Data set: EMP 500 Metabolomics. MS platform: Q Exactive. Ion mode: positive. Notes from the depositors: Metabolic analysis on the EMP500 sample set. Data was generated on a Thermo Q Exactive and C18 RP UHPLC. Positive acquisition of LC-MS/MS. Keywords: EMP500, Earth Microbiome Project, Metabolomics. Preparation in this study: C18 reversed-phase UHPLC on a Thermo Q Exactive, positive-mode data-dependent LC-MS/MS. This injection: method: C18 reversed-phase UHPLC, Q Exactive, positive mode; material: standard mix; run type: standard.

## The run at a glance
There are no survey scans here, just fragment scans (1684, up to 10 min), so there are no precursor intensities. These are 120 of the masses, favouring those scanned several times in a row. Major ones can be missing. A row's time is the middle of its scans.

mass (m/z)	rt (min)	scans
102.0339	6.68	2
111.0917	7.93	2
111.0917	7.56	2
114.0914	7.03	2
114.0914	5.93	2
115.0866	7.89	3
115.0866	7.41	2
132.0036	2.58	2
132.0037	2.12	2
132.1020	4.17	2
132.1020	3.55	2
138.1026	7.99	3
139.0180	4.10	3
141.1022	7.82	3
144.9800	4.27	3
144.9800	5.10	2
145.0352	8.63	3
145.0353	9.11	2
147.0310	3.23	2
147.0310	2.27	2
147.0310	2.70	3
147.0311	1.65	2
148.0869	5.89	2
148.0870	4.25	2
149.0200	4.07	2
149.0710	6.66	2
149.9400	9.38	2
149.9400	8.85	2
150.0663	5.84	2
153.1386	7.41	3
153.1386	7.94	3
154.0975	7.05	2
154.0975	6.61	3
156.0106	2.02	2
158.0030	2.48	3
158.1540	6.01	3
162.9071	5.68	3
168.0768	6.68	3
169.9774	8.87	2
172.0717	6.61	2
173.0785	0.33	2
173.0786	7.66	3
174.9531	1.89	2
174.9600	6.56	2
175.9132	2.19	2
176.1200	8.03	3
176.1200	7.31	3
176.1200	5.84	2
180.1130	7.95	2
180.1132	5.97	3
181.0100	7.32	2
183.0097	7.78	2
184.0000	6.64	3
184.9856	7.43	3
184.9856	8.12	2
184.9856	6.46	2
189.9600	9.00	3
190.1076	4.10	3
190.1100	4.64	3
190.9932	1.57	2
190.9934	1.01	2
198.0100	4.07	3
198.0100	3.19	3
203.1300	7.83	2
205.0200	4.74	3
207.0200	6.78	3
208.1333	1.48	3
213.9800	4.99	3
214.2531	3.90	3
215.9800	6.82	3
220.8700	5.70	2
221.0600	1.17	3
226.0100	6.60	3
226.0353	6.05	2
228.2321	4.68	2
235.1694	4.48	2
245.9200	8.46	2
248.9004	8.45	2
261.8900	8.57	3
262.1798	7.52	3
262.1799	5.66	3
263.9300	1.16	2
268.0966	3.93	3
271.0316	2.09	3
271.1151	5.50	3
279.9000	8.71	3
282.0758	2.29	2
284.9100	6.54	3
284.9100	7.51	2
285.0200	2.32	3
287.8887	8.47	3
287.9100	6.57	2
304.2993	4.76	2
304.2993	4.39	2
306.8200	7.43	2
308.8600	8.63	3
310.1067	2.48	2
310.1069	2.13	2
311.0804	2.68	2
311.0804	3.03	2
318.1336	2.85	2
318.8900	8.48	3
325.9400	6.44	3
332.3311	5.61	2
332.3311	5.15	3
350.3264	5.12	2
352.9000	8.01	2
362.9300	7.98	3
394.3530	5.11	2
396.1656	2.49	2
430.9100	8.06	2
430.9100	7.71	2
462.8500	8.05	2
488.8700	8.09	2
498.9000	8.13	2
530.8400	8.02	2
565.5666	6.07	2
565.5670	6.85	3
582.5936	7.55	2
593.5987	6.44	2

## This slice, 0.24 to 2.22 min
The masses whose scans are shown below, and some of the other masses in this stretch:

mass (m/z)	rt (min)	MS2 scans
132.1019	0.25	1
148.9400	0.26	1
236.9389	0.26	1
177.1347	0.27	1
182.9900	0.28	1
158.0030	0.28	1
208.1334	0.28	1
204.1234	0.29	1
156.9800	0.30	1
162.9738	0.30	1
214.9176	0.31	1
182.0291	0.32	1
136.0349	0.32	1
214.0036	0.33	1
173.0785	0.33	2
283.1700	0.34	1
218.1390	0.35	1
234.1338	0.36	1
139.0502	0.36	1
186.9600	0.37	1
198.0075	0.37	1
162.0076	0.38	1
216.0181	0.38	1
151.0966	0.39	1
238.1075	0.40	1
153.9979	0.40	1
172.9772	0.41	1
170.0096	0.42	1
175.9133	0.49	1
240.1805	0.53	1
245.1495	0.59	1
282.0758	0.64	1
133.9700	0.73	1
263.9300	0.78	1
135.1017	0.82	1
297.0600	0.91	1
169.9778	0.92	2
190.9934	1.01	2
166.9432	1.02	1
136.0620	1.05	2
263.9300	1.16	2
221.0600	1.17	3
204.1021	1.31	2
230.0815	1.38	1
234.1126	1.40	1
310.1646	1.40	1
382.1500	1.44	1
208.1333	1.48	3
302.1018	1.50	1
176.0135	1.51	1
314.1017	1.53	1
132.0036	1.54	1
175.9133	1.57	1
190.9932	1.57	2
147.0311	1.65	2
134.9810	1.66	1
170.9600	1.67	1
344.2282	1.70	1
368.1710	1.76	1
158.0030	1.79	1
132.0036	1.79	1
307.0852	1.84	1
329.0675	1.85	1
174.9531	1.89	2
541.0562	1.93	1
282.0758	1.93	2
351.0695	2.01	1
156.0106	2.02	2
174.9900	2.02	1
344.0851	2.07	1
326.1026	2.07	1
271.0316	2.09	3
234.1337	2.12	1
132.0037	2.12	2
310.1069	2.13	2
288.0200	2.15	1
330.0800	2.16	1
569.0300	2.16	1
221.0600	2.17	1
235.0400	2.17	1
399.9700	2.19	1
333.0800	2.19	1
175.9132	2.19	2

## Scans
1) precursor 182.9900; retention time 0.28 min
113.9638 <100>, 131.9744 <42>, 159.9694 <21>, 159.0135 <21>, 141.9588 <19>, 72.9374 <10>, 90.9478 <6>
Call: Likely inorganic or metal-containing ion. Estimated probability 0.80.

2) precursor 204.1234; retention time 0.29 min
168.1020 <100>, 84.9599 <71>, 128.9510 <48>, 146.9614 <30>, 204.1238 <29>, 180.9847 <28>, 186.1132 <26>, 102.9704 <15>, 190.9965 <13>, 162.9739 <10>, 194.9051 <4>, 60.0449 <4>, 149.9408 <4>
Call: Tentative composition C9H18NO4+. Much of the strong signal is not assigned to this ion.

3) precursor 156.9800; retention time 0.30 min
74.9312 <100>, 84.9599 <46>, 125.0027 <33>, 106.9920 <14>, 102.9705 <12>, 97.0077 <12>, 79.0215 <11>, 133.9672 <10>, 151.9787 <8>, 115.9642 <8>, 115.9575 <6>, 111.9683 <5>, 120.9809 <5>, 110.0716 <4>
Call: Likely inorganic or metal-containing ion. Estimated probability 0.80.

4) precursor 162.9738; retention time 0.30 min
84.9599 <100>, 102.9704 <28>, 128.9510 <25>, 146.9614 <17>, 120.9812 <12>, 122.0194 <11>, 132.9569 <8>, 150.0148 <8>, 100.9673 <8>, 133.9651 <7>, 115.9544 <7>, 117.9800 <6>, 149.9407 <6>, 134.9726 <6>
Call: Likely inorganic or metal-containing ion. Estimated probability 0.80.

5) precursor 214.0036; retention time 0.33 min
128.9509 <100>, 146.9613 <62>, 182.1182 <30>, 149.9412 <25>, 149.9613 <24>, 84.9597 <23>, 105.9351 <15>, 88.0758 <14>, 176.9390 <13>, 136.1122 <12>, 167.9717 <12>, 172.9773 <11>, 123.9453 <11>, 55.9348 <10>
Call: Likely inorganic or metal-containing ion. Estimated probability 0.80.

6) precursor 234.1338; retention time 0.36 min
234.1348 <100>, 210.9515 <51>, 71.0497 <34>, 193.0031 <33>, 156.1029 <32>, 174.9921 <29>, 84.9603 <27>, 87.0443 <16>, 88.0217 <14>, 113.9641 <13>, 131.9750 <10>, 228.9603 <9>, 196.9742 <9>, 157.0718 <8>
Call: Tentative composition C10H20NO5+. This scan alone may not settle the call.

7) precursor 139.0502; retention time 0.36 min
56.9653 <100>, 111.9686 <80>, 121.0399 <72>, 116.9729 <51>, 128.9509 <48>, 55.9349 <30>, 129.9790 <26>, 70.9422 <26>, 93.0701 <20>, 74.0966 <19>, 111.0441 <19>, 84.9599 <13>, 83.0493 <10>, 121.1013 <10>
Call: Ion formula C6H7N2O2+; adduct and structure open. This scan alone may not settle the call. Much of the strong signal is not assigned to this ion.

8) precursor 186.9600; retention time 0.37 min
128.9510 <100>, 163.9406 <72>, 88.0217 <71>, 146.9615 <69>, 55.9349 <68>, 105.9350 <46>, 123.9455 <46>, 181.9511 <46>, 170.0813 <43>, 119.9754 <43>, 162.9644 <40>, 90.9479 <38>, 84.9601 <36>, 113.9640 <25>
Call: Likely inorganic or metal-containing ion. Estimated probability 0.80.

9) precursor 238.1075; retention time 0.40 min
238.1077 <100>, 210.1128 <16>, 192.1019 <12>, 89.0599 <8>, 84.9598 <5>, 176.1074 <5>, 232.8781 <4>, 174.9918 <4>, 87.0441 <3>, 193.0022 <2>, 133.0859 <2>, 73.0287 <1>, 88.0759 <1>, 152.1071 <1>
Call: Ion C12H16NO4+, likely [M+H]+ of C12H15NO4; structure open. Estimated probability 0.73.
Annotated peaks:
238.1077: precursor
210.1128: C11H16NO3+
192.1019: C11H14NO2+
176.1074: C11H14NO+
152.1071: C9H14NO+
133.0859: C6H13O3+
89.0599: C4H9O2+
88.0759: C4H10NO+
87.0441: C4H7O2+
73.0287: C3H5O2+

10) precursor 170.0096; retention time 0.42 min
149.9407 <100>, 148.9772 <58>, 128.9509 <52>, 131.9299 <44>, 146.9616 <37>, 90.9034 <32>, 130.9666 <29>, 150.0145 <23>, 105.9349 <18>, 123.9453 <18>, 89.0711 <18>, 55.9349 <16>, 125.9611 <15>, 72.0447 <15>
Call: Likely inorganic or metal-containing ion. Estimated probability 0.80.

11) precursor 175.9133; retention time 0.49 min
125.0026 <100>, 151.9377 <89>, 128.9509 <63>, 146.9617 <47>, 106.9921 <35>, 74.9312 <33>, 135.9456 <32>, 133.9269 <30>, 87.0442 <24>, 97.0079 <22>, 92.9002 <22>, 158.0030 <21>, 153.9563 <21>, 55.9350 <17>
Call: Likely inorganic or metal-containing ion. Estimated probability 0.80.

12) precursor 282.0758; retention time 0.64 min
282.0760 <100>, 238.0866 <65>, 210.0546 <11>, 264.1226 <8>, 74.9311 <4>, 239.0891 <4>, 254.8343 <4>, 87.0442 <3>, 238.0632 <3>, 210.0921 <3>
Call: Ion C16H12NO4+, likely [M+H]+ of C16H11NO4; structure open. Estimated probability 0.79.
Annotated peaks:
282.0760: precursor
238.0866: C15H12NO2+
210.0921: C14H12NO+
210.0546: C13H8NO2+

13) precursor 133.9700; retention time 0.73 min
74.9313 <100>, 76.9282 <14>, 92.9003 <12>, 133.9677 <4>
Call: Likely inorganic or metal-containing ion. Estimated probability 0.80.

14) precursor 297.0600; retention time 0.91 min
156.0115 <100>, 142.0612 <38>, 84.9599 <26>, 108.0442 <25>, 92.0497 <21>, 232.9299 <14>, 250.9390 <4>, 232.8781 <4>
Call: By mass alone: 142.0612 C5H8N3O2+, 108.0442 C6H6NO+, 92.0497 C6H6N+. No formula scored well. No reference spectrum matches.

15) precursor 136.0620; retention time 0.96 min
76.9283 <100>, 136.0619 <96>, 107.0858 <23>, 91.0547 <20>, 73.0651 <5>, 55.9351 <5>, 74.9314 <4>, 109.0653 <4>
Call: Tentative composition C5H6N5+.

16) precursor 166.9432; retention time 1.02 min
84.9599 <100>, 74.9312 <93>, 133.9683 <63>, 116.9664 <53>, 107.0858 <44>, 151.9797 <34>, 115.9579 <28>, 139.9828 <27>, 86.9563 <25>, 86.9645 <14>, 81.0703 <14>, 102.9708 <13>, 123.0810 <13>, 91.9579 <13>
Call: Likely inorganic or metal-containing ion. Estimated probability 0.80.

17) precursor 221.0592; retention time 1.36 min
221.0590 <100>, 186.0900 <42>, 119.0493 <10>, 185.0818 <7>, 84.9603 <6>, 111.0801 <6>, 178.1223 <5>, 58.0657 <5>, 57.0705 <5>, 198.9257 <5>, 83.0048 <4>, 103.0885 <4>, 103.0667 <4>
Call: Ion C10H10ClN4+, likely [M+H]+ of C10H9ClN4; structure open. This scan alone may not settle the call. Estimated probability 0.77.
Annotated peaks:
221.0590: precursor
186.0900: C10H10N4+•
185.0818: C10H9N4+
Structure candidates for C10H9ClN4 [M+H]+, most likely first:
4-N-(6-chloropyridazin-3-yl)benzene-1,4-diamine, Nc1ccc(Nc2ccc(Cl)nn2)cc1 5%
Nc1ccc(Nc2nccc(Cl)n2)cc1 (in silico) 5%
4-N-(5-chloropyrimidin-2-yl)benzene-1,4-diamine, Nc1ccc(Nc2ncc(Cl)cn2)cc1 5%
none of these 85%

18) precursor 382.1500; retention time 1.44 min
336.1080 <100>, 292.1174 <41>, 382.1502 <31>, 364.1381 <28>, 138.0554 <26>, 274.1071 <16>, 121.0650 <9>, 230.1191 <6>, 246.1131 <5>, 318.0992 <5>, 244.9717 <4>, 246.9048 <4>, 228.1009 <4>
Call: Ion C18H24NO8+, likely [M+H]+ of C18H23NO8; structure open. Estimated probability 0.82.
Annotated peaks:
382.1502: precursor
336.1080: C16H18NO7+
292.1174: C15H18NO5+
274.1071: C15H16NO4+
246.1131: C14H16NO3+
138.0554: C7H8NO2+
121.0650: C8H9O+

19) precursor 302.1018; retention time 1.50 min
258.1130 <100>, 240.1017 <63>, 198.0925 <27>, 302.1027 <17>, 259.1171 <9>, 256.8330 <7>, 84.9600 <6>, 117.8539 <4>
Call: Mass differences fit CO2 to 258.1130. Ranked ion formulas (unconfirmed): C16H16NO5+ 0.82. Top candidate: [M+H]+ of C16H15NO5. If C16H16NO5+: peaks explained: 258.1130 C15H16NO3+, 240.1017 C15H14NO2+. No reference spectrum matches.

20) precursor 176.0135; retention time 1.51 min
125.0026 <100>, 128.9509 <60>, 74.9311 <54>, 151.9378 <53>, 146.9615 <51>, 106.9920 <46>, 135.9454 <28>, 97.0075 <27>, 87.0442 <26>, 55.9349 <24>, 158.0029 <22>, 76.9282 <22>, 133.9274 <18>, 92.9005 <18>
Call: Likely inorganic or metal-containing ion. Estimated probability 0.80.

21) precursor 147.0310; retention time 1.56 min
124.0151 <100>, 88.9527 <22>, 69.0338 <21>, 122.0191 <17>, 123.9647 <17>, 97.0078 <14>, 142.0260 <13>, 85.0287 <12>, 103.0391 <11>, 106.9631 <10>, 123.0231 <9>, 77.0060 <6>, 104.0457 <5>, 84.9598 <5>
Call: By mass alone: 85.0287 C4H5O2+, 69.0338 C4H5O+. No formula scored well. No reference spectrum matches.

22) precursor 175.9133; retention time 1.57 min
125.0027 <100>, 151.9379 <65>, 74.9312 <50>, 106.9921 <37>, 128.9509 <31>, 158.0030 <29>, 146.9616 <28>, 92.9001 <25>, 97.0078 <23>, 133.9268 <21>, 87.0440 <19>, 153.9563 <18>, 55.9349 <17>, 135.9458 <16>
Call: Likely inorganic or metal-containing ion. Estimated probability 0.80.

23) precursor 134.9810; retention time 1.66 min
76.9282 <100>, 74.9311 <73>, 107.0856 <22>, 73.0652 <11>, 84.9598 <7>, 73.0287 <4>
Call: Likely inorganic or metal-containing ion. Estimated probability 0.80.

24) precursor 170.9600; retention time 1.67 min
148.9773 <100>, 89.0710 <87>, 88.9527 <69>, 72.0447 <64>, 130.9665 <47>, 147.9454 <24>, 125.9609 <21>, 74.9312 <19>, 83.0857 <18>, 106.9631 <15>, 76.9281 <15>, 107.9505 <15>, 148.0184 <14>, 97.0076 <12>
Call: Likely inorganic or metal-containing ion. Estimated probability 0.80.

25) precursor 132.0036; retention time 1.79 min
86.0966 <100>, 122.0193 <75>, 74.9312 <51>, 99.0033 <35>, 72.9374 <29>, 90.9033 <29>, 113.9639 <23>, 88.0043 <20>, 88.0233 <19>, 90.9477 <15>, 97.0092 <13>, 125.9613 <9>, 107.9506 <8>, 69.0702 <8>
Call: No formula scored well. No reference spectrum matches.

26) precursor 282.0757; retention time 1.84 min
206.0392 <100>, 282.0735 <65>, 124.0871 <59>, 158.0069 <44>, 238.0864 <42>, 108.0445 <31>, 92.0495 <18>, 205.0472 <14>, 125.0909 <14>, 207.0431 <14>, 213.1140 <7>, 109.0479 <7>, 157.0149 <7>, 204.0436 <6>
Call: Mass differences fit CO2 to 238.0864. By mass alone: 124.0871 C6H10N3+, 108.0445 C6H6NO+, 92.0495 C6H6N+. No formula scored well. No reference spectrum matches.

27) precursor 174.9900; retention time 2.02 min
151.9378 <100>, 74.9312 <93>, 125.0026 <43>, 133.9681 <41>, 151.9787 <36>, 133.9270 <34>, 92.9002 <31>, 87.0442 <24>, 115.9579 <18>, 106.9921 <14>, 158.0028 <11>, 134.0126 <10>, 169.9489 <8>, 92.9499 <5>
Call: Likely inorganic or metal-containing ion. Estimated probability 0.80.

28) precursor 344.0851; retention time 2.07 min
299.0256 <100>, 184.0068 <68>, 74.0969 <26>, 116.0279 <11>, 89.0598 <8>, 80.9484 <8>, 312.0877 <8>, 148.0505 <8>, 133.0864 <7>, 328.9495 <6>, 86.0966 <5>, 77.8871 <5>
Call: By mass alone: 133.0864 C6H13O3+, 89.0598 C4H9O2+, 86.0966 C5H12N+, 74.0969 C4H12N+. No formula scored well. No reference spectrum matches.

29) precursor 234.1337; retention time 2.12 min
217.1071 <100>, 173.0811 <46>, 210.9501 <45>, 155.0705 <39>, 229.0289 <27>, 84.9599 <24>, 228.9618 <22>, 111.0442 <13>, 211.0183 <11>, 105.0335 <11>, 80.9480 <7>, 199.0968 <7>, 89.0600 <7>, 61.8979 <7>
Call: [M+NH4]+ of C10H16O5; best candidate, uncertain: Lactone G (AA-DEG), O=C1CCCCC(=O)OCCOCCO1. Estimated probability 0.59.
Annotated peaks:
217.1071: C10H17O5+
199.0968: C10H15O4+
173.0811: C8H13O4+
155.0705: C8H11O3+
111.0442: C6H7O2+
105.0335: C7H5O+
89.0600: C4H9O2+
Structure candidates for C10H16O5 [M+NH4]+, most likely first:
Lactone G (AA-DEG), O=C1CCCCC(=O)OCCOCCO1 59%
none of these 41%

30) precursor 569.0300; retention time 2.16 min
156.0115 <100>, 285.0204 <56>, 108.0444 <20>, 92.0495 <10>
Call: The ion at 285.0204 would be the monomer if this is a proton-bound dimer. By mass alone: 108.0444 C6H6NO+, 92.0495 C6H6N+. No formula scored well. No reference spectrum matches.

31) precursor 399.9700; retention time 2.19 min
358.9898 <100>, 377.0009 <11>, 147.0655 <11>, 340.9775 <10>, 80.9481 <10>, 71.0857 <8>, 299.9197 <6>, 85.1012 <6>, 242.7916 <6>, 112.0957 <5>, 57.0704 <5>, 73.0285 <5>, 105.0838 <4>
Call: By mass alone: 147.0655 C6H11O4+, 85.1012 C6H13+, 71.0857 C5H11+. No formula scored well. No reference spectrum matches.

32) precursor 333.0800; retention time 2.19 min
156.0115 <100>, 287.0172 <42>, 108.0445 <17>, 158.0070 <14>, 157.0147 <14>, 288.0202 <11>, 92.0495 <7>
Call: By mass alone: 108.0445 C6H6NO+, 92.0495 C6H6N+. No formula scored well. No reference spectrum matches.

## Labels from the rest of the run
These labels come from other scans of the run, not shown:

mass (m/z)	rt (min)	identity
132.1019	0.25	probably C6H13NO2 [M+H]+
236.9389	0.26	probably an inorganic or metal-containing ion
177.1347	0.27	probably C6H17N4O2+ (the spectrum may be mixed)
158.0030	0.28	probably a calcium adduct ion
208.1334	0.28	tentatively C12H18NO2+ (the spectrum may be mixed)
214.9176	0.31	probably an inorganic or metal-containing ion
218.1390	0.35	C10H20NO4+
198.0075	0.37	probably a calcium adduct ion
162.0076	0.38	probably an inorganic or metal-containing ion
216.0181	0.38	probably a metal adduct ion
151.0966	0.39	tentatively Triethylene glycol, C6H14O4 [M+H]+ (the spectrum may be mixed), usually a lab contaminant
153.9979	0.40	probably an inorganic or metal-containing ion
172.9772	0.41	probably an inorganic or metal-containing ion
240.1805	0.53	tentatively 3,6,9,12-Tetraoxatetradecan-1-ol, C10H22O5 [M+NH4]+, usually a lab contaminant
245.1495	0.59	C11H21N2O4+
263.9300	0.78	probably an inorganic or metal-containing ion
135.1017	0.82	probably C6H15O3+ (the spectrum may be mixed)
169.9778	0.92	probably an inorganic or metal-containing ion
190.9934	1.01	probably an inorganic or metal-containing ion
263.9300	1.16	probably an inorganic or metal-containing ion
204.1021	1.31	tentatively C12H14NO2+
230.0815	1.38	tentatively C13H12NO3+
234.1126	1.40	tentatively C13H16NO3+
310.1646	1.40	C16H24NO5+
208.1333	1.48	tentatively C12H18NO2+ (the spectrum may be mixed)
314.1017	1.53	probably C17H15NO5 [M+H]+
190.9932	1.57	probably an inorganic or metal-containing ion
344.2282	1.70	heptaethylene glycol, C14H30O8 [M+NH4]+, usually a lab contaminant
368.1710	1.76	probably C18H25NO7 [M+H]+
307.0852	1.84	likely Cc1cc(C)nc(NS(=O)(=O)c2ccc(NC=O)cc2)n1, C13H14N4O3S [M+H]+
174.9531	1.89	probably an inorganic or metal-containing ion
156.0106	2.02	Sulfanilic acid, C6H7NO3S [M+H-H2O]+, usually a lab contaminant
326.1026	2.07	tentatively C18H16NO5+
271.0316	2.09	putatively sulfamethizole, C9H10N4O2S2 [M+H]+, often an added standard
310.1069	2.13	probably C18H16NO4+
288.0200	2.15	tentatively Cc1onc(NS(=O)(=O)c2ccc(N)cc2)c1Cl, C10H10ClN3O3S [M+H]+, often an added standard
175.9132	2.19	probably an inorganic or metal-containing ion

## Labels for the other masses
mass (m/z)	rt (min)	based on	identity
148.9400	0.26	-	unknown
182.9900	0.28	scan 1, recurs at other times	probably an inorganic or metal-containing ion (perhaps background, or a peak's tail)
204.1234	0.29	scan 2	tentatively C9H18NO4+ (the spectrum may be mixed)
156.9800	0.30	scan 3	probably an inorganic or metal-containing ion
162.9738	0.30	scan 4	probably an inorganic or metal-containing ion
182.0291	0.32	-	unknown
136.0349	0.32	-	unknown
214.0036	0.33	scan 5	probably an inorganic or metal-containing ion
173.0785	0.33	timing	probably [M+Na]+ of the molecule that gives 151.0966 (tentatively Triethylene glycol), usually a lab contaminant
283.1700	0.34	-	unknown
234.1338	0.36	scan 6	tentatively C10H20NO5+
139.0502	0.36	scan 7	probably C6H7N2O2+ (the spectrum may be mixed)
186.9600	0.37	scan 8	probably an inorganic or metal-containing ion
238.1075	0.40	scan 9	probably C12H15NO4 [M+H]+
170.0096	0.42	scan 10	probably an inorganic or metal-containing ion
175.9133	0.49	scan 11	probably an inorganic or metal-containing ion
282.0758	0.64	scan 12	probably C16H11NO4 [M+H]+
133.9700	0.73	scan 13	probably an inorganic or metal-containing ion
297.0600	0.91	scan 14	unknown
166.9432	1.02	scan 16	probably an inorganic or metal-containing ion
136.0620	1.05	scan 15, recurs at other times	tentatively C5H6N5+ (perhaps background, or a peak's tail)
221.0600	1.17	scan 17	probably C10H9ClN4 [M+H]+
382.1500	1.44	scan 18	probably C18H23NO8 [M+H]+
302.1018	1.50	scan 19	unknown
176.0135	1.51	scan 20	probably an inorganic or metal-containing ion
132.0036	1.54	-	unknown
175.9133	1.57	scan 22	probably an inorganic or metal-containing ion
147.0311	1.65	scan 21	unknown
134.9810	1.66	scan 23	probably an inorganic or metal-containing ion
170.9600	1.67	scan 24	probably an inorganic or metal-containing ion
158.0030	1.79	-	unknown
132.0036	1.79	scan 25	unknown
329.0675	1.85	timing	probably [M+Na]+ of the molecule that gives 307.0852 (likely Cc1cc(C)nc(NS(=O)(=O)c2ccc(NC=O)cc2)n1)
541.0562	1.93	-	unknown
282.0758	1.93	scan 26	unknown
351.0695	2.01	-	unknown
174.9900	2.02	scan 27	probably an inorganic or metal-containing ion
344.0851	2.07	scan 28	unknown
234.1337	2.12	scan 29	tentatively Lactone G (AA-DEG), C10H16O5 [M+NH4]+, usually a lab contaminant
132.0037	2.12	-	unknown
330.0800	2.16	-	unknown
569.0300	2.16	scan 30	unknown
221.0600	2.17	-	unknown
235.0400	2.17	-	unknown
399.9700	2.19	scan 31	unknown
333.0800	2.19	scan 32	unknown

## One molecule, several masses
- At 0.39 min, 2 masses probably come from one molecule, tentatively Triethylene glycol (C6H14O4), usually a lab contaminant: 151.0966 [M+H]+ and 173.0785 [M+Na]+.
- At 1.84 min, 2 masses probably come from one molecule, likely Cc1cc(C)nc(NS(=O)(=O)c2ccc(NC=O)cc2)n1 (C13H14N4O3S): 307.0852 [M+H]+ and 329.0675 [M+Na]+.